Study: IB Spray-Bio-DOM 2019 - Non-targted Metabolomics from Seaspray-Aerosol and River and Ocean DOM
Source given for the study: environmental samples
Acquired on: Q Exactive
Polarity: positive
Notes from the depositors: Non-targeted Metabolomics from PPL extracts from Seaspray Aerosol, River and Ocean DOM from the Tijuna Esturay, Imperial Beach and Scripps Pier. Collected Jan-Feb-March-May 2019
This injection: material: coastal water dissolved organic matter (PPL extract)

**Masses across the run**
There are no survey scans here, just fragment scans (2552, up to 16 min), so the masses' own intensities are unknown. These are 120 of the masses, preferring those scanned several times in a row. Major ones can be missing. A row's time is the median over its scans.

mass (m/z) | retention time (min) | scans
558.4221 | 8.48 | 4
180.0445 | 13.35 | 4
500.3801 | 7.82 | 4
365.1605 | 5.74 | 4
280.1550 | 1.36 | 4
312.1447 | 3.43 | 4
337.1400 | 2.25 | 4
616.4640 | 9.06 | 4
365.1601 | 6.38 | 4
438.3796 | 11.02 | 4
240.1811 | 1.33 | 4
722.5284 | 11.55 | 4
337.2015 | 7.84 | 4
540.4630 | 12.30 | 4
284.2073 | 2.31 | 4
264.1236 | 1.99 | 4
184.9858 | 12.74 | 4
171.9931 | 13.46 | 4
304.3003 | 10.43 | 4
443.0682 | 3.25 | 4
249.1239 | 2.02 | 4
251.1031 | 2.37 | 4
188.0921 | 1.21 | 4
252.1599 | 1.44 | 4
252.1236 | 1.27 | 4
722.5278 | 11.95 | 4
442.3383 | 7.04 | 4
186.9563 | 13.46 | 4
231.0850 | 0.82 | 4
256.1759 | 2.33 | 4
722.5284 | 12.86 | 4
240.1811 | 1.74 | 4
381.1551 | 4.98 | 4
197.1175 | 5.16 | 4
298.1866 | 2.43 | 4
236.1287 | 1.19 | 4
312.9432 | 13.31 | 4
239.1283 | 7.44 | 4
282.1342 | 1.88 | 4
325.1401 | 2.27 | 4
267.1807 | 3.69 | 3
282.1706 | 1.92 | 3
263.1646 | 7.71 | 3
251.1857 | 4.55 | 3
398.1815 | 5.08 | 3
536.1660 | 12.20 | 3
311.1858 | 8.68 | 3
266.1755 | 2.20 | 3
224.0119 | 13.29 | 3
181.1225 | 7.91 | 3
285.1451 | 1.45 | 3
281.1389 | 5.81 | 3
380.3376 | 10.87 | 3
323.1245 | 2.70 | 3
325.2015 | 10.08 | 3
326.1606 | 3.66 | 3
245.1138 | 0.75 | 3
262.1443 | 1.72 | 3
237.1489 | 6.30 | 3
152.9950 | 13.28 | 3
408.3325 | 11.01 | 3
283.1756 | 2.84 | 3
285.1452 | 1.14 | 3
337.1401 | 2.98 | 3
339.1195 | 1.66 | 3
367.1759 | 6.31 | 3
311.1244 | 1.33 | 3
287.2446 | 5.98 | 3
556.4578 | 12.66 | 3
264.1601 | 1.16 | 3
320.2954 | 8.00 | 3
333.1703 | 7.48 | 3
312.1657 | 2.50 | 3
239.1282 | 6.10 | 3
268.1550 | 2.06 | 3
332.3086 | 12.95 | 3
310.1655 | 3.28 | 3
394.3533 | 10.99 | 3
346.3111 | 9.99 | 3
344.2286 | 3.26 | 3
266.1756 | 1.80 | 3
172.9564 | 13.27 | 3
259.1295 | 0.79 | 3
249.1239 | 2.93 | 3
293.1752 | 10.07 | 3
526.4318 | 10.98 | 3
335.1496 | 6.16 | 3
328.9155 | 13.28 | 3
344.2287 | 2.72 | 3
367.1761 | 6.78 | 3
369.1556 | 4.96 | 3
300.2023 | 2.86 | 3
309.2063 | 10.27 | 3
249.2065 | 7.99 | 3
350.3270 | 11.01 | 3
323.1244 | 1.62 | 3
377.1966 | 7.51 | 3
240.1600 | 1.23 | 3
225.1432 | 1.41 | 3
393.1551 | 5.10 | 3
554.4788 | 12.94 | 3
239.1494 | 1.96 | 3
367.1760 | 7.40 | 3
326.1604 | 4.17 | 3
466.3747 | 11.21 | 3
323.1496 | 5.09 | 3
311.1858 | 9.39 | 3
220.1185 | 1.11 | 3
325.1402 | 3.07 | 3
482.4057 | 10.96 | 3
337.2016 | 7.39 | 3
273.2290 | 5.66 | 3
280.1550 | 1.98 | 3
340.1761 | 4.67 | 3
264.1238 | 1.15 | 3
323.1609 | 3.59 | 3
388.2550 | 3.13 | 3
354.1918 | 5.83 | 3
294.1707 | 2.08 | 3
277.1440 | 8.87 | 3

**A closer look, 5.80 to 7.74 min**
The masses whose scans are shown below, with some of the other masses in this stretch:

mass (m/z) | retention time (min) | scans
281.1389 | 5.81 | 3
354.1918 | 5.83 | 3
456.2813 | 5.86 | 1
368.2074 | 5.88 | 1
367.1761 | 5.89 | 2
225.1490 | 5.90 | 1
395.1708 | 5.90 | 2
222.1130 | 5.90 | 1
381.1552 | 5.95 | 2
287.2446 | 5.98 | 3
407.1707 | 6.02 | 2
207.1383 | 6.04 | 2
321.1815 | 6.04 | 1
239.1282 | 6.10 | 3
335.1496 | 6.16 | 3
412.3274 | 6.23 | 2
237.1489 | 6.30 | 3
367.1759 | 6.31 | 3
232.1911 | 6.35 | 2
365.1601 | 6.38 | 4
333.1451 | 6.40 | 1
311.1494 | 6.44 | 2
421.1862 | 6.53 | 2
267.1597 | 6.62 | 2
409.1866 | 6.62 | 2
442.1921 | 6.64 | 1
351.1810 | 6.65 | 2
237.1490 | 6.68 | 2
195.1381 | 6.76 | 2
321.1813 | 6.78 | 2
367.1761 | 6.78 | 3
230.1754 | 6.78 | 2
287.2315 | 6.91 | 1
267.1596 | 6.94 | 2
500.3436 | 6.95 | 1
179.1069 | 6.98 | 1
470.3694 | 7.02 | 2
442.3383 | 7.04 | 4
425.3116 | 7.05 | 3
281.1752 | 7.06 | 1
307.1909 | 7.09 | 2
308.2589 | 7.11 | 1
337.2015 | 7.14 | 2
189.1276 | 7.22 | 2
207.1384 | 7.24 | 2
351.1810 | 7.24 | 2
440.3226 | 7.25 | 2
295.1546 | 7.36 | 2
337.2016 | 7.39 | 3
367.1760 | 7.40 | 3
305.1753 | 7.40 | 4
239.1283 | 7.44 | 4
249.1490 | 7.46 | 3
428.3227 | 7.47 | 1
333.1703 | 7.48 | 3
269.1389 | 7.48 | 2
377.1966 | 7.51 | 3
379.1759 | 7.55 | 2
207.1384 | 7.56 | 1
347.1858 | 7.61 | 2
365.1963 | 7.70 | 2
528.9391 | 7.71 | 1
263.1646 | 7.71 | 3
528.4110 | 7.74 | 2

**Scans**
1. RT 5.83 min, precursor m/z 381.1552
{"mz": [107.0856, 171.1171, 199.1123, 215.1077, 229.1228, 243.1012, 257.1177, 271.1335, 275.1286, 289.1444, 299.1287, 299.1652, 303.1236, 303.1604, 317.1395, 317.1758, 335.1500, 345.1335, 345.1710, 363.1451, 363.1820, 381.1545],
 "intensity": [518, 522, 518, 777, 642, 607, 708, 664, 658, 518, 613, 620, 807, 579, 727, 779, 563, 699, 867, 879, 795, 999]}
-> Ion C19H25O8+, likely [M+H]+ of C19H24O8; structure open. (p = 0.93).
Peaks: m/z 381.1545 C19H25O8+ precursor | m/z 363.1451 C19H23O7+ (H2O lost) | m/z 345.1335 C19H21O6+ (2 H2O lost) | m/z 335.1500 C18H23O6+ (CH2O2 lost) | m/z 317.1395 C18H21O5+ (CH2O2 + H2O lost) | m/z 303.1604 C18H23O4+ (CH2O4 lost) | m/z 303.1236 C17H19O5+ (C2H6O3 lost) | m/z 299.1287 C18H19O4+ | m/z 289.1444 C17H21O4+ (C2H4O4 lost) | m/z 275.1286 C16H19O4+ | m/z 271.1335 C17H19O3+ | m/z 257.1177 C16H17O3+ | m/z 243.1012 C15H15O3+ | m/z 229.1228 C15H17O2+ | m/z 215.1077 C14H15O2+ | m/z 199.1123 C14H15O+ | m/z 171.1171 C13H15+ | m/z 107.0856 C8H11+

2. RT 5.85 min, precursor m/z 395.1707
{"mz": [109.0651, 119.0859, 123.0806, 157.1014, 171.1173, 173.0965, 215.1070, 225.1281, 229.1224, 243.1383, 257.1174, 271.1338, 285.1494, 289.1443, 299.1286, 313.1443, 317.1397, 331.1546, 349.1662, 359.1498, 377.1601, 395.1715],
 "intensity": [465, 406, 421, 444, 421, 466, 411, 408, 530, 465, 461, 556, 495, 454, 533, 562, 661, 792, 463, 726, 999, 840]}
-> Ion formula C20H27O8+; adduct and structure open. (p = 1.00).
Peaks: m/z 395.1715 C20H27O8+ precursor | m/z 377.1601 C20H25O7+ (H2O lost) | m/z 359.1498 C20H23O6+ (2 H2O lost) | m/z 349.1662 C19H25O6+ (CH2O2 lost) | m/z 331.1546 C19H23O5+ (CH2O2 + H2O lost) | m/z 317.1397 C18H21O5+ (C2H6O3 lost) | m/z 313.1443 C19H21O4+ | m/z 299.1286 C18H19O4+ | m/z 289.1443 C17H21O4+ | m/z 285.1494 C18H21O3+ | m/z 271.1338 C17H19O3+ | m/z 257.1174 C16H17O3+ | m/z 243.1383 C16H19O2+ | m/z 229.1224 C15H17O2+ | m/z 225.1281 C16H17O+ | m/z 215.1070 C14H15O2+ | m/z 173.0965 C12H13O+ | m/z 171.1173 C13H15+ | m/z 157.1014 C12H13+ | m/z 123.0806 C8H11O+ | m/z 119.0859 C9H11+ | m/z 109.0651 C7H9O+

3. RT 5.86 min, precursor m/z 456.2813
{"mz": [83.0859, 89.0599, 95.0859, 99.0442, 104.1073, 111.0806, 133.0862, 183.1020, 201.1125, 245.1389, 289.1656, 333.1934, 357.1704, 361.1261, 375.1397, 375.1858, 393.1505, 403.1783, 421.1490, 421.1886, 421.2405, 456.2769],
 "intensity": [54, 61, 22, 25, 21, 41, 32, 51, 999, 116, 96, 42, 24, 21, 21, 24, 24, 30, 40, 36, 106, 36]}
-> Ion C20H42NO10+, likely [M+NH4]+ of C20H38O10; structure open. (p = 0.96).
Candidates for C20H38O10 [M+NH4]+, with the chance of each: 0.18 O=C(O)CCCCCCC(=O)OCCOCCOCCOCCOCCOCCO (in silico) | 0.82 none of these
Peaks: m/z 456.2769 C20H42NO10+ precursor | m/z 245.1389 C12H21O5+ | m/z 201.1125 C10H17O4+ | m/z 183.1020 C10H15O3+ | m/z 111.0806 C7H11O+ | m/z 89.0599 C4H9O2+ | m/z 83.0859 C6H11+

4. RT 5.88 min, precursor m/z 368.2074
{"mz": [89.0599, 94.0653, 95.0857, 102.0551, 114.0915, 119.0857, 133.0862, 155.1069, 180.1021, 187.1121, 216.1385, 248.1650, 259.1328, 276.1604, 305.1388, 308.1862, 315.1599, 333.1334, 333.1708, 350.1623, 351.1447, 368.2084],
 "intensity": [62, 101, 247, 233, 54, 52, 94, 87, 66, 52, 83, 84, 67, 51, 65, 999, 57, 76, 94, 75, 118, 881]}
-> Ion C19H30NO6+, likely [M+H]+ of C19H29NO6; structure open. (p = 0.77).
Peaks: m/z 368.2084 C19H30NO6+ precursor | m/z 333.1708 C19H25O5+ (H2O + NH3 lost) | m/z 315.1599 C19H23O4+ (2 H2O + NH3 lost) | m/z 308.1862 C17H26NO4+ (C2H4O2 lost) | m/z 305.1388 C17H21O5+ | m/z 276.1604 C16H22NO3+ (C3H8O3 lost) | m/z 259.1328 C16H19O3+ | m/z 248.1650 C15H22NO2+ | m/z 216.1385 C14H18NO+ | m/z 187.1121 C13H15O+ | m/z 180.1021 C10H14NO2+ | m/z 155.1069 C9H15O2+ | m/z 133.0862 C6H13O3+ | m/z 119.0857 C9H11+ | m/z 114.0915 C6H12NO+ | m/z 102.0551 C4H8NO2+ | m/z 95.0857 C7H11+ | m/z 94.0653 C6H8N+ | m/z 89.0599 C4H9O2+

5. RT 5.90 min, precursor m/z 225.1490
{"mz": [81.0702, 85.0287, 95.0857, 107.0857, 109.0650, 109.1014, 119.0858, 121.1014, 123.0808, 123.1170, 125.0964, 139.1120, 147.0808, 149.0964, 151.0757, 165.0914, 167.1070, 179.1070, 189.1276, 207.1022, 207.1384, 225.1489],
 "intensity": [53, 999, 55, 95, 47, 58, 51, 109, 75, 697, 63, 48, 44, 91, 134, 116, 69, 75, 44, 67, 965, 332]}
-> Ion C13H21O3+, likely [M+H]+ of C13H20O3; structure open. (p = 0.95).
Peaks: m/z 225.1489 C13H21O3+ precursor | m/z 207.1384 C13H19O2+ (H2O lost) | m/z 189.1276 C13H17O+ (2 H2O lost) | m/z 179.1070 C11H15O2+ (C2H6O lost) | m/z 167.1070 C10H15O2+ (C3H6O lost) | m/z 165.0914 C10H13O2+ (C3H8O lost) | m/z 151.0757 C9H11O2+ (C4H10O lost) | m/z 149.0964 C10H13O+ (C3H8O2 lost) | m/z 147.0808 C10H11O+ | m/z 139.1120 C9H15O+ (C4H6O2 lost) | m/z 125.0964 C8H13O+ | m/z 123.1170 C9H15+ | m/z 123.0808 C8H11O+ | m/z 121.1014 C9H13+ | m/z 119.0858 C9H11+ | m/z 109.1014 C8H13+ | m/z 109.0650 C7H9O+ | m/z 107.0857 C8H11+ | m/z 95.0857 C7H11+ | m/z 85.0287 C4H5O2+ | m/z 81.0702 C6H9+

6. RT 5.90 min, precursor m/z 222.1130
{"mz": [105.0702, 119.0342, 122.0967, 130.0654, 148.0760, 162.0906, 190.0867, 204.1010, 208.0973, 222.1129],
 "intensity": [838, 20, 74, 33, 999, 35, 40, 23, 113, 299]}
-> Ion C12H16NO3+, likely [M+H]+ of C12H15NO3; structure open. (p = 1.00).
Candidates for C12H15NO3 [M+H]+, with the chance of each: 0.18 methyl 3-oxo-3-(2-phenylethylamino)propanoate, COC(=O)CC(=O)NCCc1ccccc1 | 0.04 O=C(O)CCC(=O)NCCc1ccccc1 | 0.78 none of these
Peaks: m/z 222.1129 C12H16NO3+ precursor | m/z 208.0973 C11H14NO3+ (CH2 lost) | m/z 190.0867 C11H12NO2+ (CH4O lost) | m/z 148.0760 C9H10NO+ (C3H6O2 lost) | m/z 122.0967 C8H12N+ | m/z 105.0702 C8H9+

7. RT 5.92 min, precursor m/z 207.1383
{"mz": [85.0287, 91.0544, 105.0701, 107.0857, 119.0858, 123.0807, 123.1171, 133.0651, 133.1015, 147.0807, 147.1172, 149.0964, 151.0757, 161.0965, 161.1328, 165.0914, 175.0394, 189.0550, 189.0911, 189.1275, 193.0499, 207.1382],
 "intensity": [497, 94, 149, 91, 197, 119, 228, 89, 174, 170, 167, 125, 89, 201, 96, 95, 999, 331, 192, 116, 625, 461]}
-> Ion formula C13H19O2+; adduct and structure open.

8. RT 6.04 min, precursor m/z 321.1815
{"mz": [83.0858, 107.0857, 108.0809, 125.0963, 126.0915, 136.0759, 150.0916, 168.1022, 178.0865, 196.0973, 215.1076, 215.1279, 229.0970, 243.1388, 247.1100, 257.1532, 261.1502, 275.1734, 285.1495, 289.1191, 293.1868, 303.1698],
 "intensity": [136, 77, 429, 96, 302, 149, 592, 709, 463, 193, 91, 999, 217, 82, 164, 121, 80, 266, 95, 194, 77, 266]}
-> Ion C17H25N2O4+, likely [M+H]+ of C17H24N2O4; structure open. (p = 0.70).
Peaks: m/z 293.1868 C16H25N2O3+ (CO lost) | m/z 243.1388 C16H19O2+ (CH6N2O2 lost) | m/z 215.1279 C11H19O4+ | m/z 215.1076 C14H15O2+ | m/z 196.0973 C10H14NO3+ | m/z 178.0865 C10H12NO2+ | m/z 168.1022 C9H14NO2+ | m/z 150.0916 C9H12NO+ | m/z 136.0759 C8H10NO+ | m/z 126.0915 C7H12NO+ | m/z 125.0963 C8H13O+ | m/z 108.0809 C7H10N+ | m/z 107.0857 C8H11+ | m/z 83.0858 C6H11+

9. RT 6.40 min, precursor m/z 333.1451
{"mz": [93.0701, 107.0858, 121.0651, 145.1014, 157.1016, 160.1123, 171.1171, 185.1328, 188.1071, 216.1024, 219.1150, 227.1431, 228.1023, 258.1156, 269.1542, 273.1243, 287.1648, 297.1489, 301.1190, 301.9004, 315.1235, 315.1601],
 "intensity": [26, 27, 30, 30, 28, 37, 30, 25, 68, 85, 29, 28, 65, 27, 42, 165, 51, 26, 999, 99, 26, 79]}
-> Ion C17H21N2O5+, likely [M+H]+ of C17H20N2O5; structure open. (p = 0.84).
Peaks: m/z 301.1190 C16H17N2O4+ (CH4O lost) | m/z 273.1243 C15H17N2O3+ (C2H4O2 lost) | m/z 228.1023 C14H14NO2+ | m/z 216.1024 C13H14NO2+ | m/z 188.1071 C12H14NO+

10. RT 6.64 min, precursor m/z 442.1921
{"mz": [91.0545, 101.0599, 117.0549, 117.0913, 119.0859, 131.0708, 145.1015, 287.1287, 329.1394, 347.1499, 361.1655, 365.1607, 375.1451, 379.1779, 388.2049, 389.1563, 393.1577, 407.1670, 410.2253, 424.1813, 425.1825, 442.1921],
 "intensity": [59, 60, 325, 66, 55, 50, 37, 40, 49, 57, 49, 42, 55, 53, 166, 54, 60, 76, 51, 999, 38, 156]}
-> Neutral losses: H2O to 424.1813. Low-mass fragments fit 131.0708 C6H11O3+, 119.0859 C9H11+, 117.0913 C6H13O2+, 117.0549 C5H9O3+, 101.0599 C5H9O2+, 91.0545 C7H7+.

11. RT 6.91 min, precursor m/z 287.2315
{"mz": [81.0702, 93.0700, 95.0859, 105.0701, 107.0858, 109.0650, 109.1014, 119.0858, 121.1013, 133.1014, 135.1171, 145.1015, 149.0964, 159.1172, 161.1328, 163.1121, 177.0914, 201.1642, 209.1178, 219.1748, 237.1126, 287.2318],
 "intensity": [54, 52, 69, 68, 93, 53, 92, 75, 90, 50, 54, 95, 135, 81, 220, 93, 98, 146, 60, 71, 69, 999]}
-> Low-mass fragments fit 109.1014 C8H13+, 95.0859 C7H11+, 81.0702 C6H9+.

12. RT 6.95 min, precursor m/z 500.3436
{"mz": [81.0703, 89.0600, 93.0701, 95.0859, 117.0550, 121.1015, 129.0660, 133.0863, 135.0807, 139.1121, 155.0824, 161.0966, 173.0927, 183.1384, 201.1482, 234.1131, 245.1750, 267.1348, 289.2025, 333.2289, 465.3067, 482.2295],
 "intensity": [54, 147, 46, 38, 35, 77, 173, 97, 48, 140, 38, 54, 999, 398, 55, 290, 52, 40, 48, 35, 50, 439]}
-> Ion formula C23H50NO10+; adduct and structure open. A better scan would help confirm this. Much of the strong signal is not assigned to this ion.

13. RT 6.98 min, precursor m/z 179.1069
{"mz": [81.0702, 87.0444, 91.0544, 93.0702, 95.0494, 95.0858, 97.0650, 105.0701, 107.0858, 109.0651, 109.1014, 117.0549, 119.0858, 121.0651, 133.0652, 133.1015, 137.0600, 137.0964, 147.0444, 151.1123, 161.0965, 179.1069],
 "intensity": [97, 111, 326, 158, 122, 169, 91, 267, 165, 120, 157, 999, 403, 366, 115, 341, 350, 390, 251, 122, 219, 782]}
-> Ion formula C11H15O2+; adduct and structure open. (p = 1.00).
Peaks: m/z 179.1069 C11H15O2+ precursor | m/z 161.0965 C11H13O+ (H2O lost) | m/z 151.1123 C10H15O+ (CO lost) | m/z 137.0964 C9H13O+ (C2H2O lost) | m/z 137.0600 C8H9O2+ (C3H6 lost) | m/z 133.1015 C10H13+ (CH2O2 lost) | m/z 133.0652 C9H9O+ (C2H6O lost) | m/z 121.0651 C8H9O+ (C3H6O lost) | m/z 119.0858 C9H11+ (C2H4O2 lost) | m/z 109.1014 C8H13+ (C3H2O2 lost) | m/z 109.0651 C7H9O+ (C4H6O lost) | m/z 107.0858 C8H11+ (C3H4O2 lost) | m/z 105.0701 C8H9+ (C3H6O2 lost) | m/z 97.0650 C6H9O+ (C5H6O lost) | m/z 95.0858 C7H11+ (C4H4O2 lost) | m/z 95.0494 C6H7O+ (C5H8O lost) | m/z 93.0702 C7H9+ (C4H6O2 lost) | m/z 91.0544 C7H7+ (C4H8O2 lost) | m/z 87.0444 C4H7O2+ (C7H8 lost) | m/z 81.0702 C6H9+ (C5H6O2 lost)

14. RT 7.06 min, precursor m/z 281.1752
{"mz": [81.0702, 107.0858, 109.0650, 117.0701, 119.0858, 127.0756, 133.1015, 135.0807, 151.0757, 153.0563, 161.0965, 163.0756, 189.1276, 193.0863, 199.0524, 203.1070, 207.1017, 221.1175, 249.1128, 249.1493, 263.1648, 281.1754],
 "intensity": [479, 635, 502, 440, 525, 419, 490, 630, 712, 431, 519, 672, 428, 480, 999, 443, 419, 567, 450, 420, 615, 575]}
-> Ion formula C16H25O4+; adduct and structure open. (p = 0.99).
Peaks: m/z 281.1754 C16H25O4+ precursor | m/z 263.1648 C16H23O3+ (H2O lost) | m/z 249.1493 C15H21O3+ (CH4O lost) | m/z 221.1175 C13H17O3+ (C3H8O lost) | m/z 207.1017 C12H15O3+ (C4H10O lost) | m/z 203.1070 C13H15O2+ | m/z 193.0863 C11H13O3+ (C5H12O lost) | m/z 189.1276 C13H17O+ (C3H8O3 lost) | m/z 163.0756 C10H11O2+ | m/z 161.0965 C11H13O+ | m/z 151.0757 C9H11O2+ | m/z 135.0807 C9H11O+ | m/z 133.1015 C10H13+ | m/z 127.0756 C7H11O2+ | m/z 119.0858 C9H11+ | m/z 117.0701 C9H9+ | m/z 109.0650 C7H9O+ | m/z 107.0858 C8H11+ | m/z 81.0702 C6H9+

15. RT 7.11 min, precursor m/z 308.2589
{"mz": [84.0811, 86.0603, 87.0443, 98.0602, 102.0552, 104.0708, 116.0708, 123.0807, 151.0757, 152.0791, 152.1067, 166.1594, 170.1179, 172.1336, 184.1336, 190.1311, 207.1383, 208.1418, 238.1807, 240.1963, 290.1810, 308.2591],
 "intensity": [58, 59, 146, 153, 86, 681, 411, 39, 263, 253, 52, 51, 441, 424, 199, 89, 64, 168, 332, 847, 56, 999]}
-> Tentative composition C19H34NO2+. (p = 0.79).
Peaks: m/z 308.2591 C19H34NO2+ precursor | m/z 240.1963 C14H26NO2+ (C5H8 lost) | m/z 238.1807 C14H24NO2+ (C5H10 lost) | m/z 207.1383 C13H19O2+ | m/z 184.1336 C10H18NO2+ | m/z 172.1336 C9H18NO2+ | m/z 170.1179 C9H16NO2+ | m/z 166.1594 C11H20N+ | m/z 152.1067 C9H14NO+ | m/z 151.0757 C9H11O2+ | m/z 123.0807 C8H11O+ | m/z 116.0708 C5H10NO2+ | m/z 104.0708 C4H10NO2+ | m/z 102.0552 C4H8NO2+ | m/z 98.0602 C5H8NO+ | m/z 87.0443 C4H7O2+ | m/z 86.0603 C4H8NO+ | m/z 84.0811 C5H10N+

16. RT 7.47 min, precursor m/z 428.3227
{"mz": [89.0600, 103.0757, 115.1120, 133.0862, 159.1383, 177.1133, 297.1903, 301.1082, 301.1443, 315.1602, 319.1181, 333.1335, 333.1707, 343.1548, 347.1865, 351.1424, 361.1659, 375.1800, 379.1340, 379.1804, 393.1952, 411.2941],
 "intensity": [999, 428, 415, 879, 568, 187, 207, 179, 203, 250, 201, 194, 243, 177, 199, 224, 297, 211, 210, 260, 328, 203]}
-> Ion formula C20H46NO8+; adduct and structure open. A better scan would help confirm this.

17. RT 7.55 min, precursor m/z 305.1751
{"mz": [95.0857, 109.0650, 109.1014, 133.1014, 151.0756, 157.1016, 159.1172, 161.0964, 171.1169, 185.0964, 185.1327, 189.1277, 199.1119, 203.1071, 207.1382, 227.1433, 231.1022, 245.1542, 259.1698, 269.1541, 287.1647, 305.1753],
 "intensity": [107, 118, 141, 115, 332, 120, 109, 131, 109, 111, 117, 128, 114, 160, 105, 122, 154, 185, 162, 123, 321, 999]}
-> Ion formula C18H25O4+; adduct and structure open. (p = 1.00).
Peaks: m/z 305.1753 C18H25O4+ precursor | m/z 287.1647 C18H23O3+ (H2O lost) | m/z 269.1541 C18H21O2+ (2 H2O lost) | m/z 259.1698 C17H23O2+ (CH2O2 lost) | m/z 245.1542 C16H21O2+ (C2H4O2 lost) | m/z 231.1022 C14H15O3+ (C4H10O lost) | m/z 227.1433 C16H19O+ (C2H6O3 lost) | m/z 207.1382 C13H19O2+ (C5H6O2 lost) | m/z 203.1071 C13H15O2+ | m/z 199.1119 C14H15O+ | m/z 189.1277 C13H17O+ | m/z 185.1327 C14H17+ | m/z 185.0964 C13H13O+ | m/z 171.1169 C13H15+ | m/z 161.0964 C11H13O+ | m/z 159.1172 C12H15+ | m/z 157.1016 C12H13+ | m/z 151.0756 C9H11O2+ | m/z 133.1014 C10H13+ | m/z 109.1014 C8H13+ | m/z 109.0650 C7H9O+ | m/z 95.0857 C7H11+

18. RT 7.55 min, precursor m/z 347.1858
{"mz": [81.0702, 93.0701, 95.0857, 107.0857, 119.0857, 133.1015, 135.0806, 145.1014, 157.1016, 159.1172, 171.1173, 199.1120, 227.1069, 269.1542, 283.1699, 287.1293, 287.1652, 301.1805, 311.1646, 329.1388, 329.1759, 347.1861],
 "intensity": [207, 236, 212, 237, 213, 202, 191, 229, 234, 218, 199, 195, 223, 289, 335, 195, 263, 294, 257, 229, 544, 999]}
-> Ion formula C20H27O5+; adduct and structure open. (p = 1.00).
Peaks: m/z 347.1861 C20H27O5+ precursor | m/z 329.1759 C20H25O4+ (H2O lost) | m/z 311.1646 C20H23O3+ (2 H2O lost) | m/z 301.1805 C19H25O3+ (CH2O2 lost) | m/z 287.1652 C18H23O3+ (C2H4O2 lost) | m/z 287.1293 C17H19O4+ (C3H8O lost) | m/z 283.1699 C19H23O2+ (CH2O2 + H2O lost) | m/z 269.1542 C18H21O2+ (C2H6O3 lost) | m/z 227.1069 C15H15O2+ | m/z 199.1120 C14H15O+ | m/z 171.1173 C13H15+ | m/z 159.1172 C12H15+ | m/z 157.1016 C12H13+ | m/z 145.1014 C11H13+ | m/z 135.0806 C9H11O+ | m/z 133.1015 C10H13+ | m/z 119.0857 C9H11+ | m/z 107.0857 C8H11+ | m/z 95.0857 C7H11+ | m/z 93.0701 C7H9+ | m/z 81.0702 C6H9+

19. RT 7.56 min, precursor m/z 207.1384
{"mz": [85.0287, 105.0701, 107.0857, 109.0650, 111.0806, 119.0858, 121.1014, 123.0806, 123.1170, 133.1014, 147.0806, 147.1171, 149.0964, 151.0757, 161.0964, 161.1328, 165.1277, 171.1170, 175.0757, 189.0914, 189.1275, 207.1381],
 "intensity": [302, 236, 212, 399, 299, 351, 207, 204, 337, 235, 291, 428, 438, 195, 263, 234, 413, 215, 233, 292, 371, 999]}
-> Ion formula C13H19O2+; adduct and structure open. (p = 1.00).
Peaks: m/z 207.1381 C13H19O2+ precursor | m/z 189.1275 C13H17O+ (H2O lost) | m/z 171.1170 C13H15+ (2 H2O lost) | m/z 165.1277 C11H17O+ (C2H2O lost) | m/z 161.1328 C12H17+ (CH2O2 lost) | m/z 161.0964 C11H13O+ (C2H6O lost) | m/z 151.0757 C9H11O2+ (C4H8 lost) | m/z 149.0964 C10H13O+ (C3H6O lost) | m/z 147.1171 C11H15+ (C2H4O2 lost) | m/z 147.0806 C10H11O+ (C3H8O lost) | m/z 133.1014 C10H13+ (C3H6O2 lost) | m/z 123.1170 C9H15+ (C4H4O2 lost) | m/z 123.0806 C8H11O+ (C5H8O lost) | m/z 121.1014 C9H13+ (C4H6O2 lost) | m/z 119.0858 C9H11+ (C4H8O2 lost) | m/z 111.0806 C7H11O+ (C6H8O lost) | m/z 109.0650 C7H9O+ (C6H10O lost) | m/z 107.0857 C8H11+ | m/z 105.0701 C8H9+ | m/z 85.0287 C4H5O2+

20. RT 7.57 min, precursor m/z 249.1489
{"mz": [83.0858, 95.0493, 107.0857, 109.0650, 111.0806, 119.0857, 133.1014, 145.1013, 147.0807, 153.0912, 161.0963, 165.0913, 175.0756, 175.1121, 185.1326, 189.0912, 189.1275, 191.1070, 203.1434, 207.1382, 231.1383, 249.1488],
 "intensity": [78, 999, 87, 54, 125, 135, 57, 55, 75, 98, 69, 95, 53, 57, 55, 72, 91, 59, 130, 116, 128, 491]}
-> Ion formula C15H21O3+; adduct and structure open. (p = 1.00).
Peaks: m/z 249.1488 C15H21O3+ precursor | m/z 231.1383 C15H19O2+ (H2O lost) | m/z 207.1382 C13H19O2+ (C2H2O lost) | m/z 203.1434 C14H19O+ (CH2O2 lost) | m/z 191.1070 C12H15O2+ (C3H6O lost) | m/z 189.1275 C13H17O+ (C2H4O2 lost) | m/z 189.0912 C12H13O2+ (C3H8O lost) | m/z 185.1326 C14H17+ (CH2O2 + H2O lost) | m/z 175.1121 C12H15O+ (C3H6O2 lost) | m/z 175.0756 C11H11O2+ (C4H10O lost) | m/z 165.0913 C10H13O2+ (C5H8O lost) | m/z 161.0963 C11H13O+ (C4H8O2 lost) | m/z 153.0912 C9H13O2+ (C6H8O lost) | m/z 147.0807 C10H11O+ | m/z 145.1013 C11H13+ | m/z 133.1014 C10H13+ | m/z 119.0857 C9H11+ | m/z 111.0806 C7H11O+ | m/z 109.0650 C7H9O+ | m/z 107.0857 C8H11+ | m/z 95.0493 C6H7O+ | m/z 83.0858 C6H11+

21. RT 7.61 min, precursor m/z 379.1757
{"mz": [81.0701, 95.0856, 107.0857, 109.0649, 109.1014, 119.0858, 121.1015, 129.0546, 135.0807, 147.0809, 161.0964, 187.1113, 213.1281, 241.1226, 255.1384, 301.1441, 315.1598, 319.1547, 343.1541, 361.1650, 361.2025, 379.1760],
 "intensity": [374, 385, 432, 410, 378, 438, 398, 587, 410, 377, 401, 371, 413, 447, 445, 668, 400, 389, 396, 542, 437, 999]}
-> Ion C20H27O7+, likely [M+H]+ of C20H26O7; structure open. (p = 0.86).
Peaks: m/z 379.1760 C20H27O7+ precursor | m/z 361.1650 C20H25O6+ (H2O lost) | m/z 343.1541 C20H23O5+ (2 H2O lost) | m/z 319.1547 C18H23O5+ (C2H4O2 lost) | m/z 315.1598 C19H23O4+ (CH2O2 + H2O lost) | m/z 301.1441 C18H21O4+ (C2H6O3 lost) | m/z 255.1384 C17H19O2+ | m/z 241.1226 C16H17O2+ | m/z 213.1281 C15H17O+ | m/z 187.1113 C13H15O+ | m/z 161.0964 C11H13O+ | m/z 147.0809 C10H11O+ | m/z 135.0807 C9H11O+ | m/z 129.0546 C6H9O3+ | m/z 121.1015 C9H13+ | m/z 119.0858 C9H11+ | m/z 109.1014 C8H13+ | m/z 109.0649 C7H9O+ | m/z 107.0857 C8H11+ | m/z 95.0856 C7H11+ | m/z 81.0701 C6H9+

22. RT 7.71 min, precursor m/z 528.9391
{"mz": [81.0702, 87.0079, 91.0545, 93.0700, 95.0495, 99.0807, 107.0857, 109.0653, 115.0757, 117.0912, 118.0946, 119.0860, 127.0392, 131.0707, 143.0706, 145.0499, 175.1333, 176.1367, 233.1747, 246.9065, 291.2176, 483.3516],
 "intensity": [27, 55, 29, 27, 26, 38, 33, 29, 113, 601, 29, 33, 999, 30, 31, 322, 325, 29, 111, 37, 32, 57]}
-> Low-mass fragments fit 145.0499 C6H9O4+, 127.0392 C6H7O3+, 117.0912 C6H13O2+, 115.0757 C6H11O2+, 87.0079 C3H3O3+.

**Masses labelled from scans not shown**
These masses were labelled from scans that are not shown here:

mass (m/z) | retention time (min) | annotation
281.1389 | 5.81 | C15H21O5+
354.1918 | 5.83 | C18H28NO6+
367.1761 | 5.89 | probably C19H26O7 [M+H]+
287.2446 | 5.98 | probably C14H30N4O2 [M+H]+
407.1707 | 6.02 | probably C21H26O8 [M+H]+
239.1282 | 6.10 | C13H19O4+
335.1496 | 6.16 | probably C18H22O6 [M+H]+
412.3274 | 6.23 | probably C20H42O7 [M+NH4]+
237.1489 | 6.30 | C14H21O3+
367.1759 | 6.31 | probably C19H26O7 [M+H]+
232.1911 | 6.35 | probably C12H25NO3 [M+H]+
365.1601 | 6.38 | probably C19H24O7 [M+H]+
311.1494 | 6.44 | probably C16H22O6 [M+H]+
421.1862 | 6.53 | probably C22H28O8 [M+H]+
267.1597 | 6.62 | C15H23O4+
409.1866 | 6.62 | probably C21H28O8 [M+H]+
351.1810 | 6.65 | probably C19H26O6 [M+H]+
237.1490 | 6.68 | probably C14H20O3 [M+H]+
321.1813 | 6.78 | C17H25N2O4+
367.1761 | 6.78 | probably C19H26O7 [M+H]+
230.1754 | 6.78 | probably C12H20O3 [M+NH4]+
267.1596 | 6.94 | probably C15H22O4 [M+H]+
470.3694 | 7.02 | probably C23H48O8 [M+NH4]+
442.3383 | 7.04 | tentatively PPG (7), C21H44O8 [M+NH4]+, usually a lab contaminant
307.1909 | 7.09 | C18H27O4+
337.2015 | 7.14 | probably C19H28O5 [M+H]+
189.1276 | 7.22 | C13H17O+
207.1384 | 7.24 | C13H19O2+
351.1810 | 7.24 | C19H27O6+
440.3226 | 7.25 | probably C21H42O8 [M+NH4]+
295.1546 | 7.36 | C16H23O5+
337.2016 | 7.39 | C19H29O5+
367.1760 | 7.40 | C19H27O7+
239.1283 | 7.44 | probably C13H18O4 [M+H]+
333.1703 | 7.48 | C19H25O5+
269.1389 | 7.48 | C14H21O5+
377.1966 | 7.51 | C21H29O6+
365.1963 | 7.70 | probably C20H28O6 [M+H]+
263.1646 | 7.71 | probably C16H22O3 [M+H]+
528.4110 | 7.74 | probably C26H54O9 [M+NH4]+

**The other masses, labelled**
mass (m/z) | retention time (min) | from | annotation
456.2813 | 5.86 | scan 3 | probably C20H38O10 [M+NH4]+
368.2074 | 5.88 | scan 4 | probably C19H29NO6 [M+H]+
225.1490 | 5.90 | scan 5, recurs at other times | probably C13H20O3 [M+H]+ (perhaps background, or a peak's tail)
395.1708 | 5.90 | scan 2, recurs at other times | C20H27O8+ (perhaps background, or a peak's tail)
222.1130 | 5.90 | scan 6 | probably C12H15NO3 [M+H]+
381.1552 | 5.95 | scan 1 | probably C19H24O8 [M+H]+
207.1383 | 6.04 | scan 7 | probably C13H19O2+
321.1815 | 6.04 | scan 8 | probably C17H24N2O4 [M+H]+
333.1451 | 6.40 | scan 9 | probably C17H20N2O5 [M+H]+
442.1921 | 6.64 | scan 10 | unknown
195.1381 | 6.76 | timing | probably [M+H-H2O]+ of the molecule that gives 230.1754 (C12H20O3)
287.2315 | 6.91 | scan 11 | unknown
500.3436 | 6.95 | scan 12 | probably C23H50NO10+ (the spectrum may be mixed), in a PEG-type series, so probably a contaminant
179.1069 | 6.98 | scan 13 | C11H15O2+
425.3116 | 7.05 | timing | probably [M+H]+ of the molecule that gives 442.3383 (tentatively PPG (7)), usually a lab contaminant
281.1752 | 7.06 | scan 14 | C16H25O4+
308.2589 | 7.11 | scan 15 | tentatively C19H34NO2+
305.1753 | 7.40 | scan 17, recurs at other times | C18H25O4+ (perhaps background, or a peak's tail)
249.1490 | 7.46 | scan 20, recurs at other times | C15H21O3+ (perhaps background, or a peak's tail)
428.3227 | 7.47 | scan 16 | probably C20H46NO8+
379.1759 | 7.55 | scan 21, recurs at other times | probably C20H26O7 [M+H]+ (perhaps background, or a peak's tail)
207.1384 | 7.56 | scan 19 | C13H19O2+
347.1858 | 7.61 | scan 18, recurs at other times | C20H27O5+ (perhaps background, or a peak's tail)
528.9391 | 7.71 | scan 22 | unknown

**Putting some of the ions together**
- At 6.78 min, 2 masses probably come from one molecule, C12H20O3: 230.1754 [M+NH4]+ and 195.1381 [M+H-H2O]+.
- At 7.04 min, 2 masses probably come from one molecule, tentatively PPG (7) (C21H44O8), usually a lab contaminant: 442.3383 [M+NH4]+ and 425.3116 [M+H]+.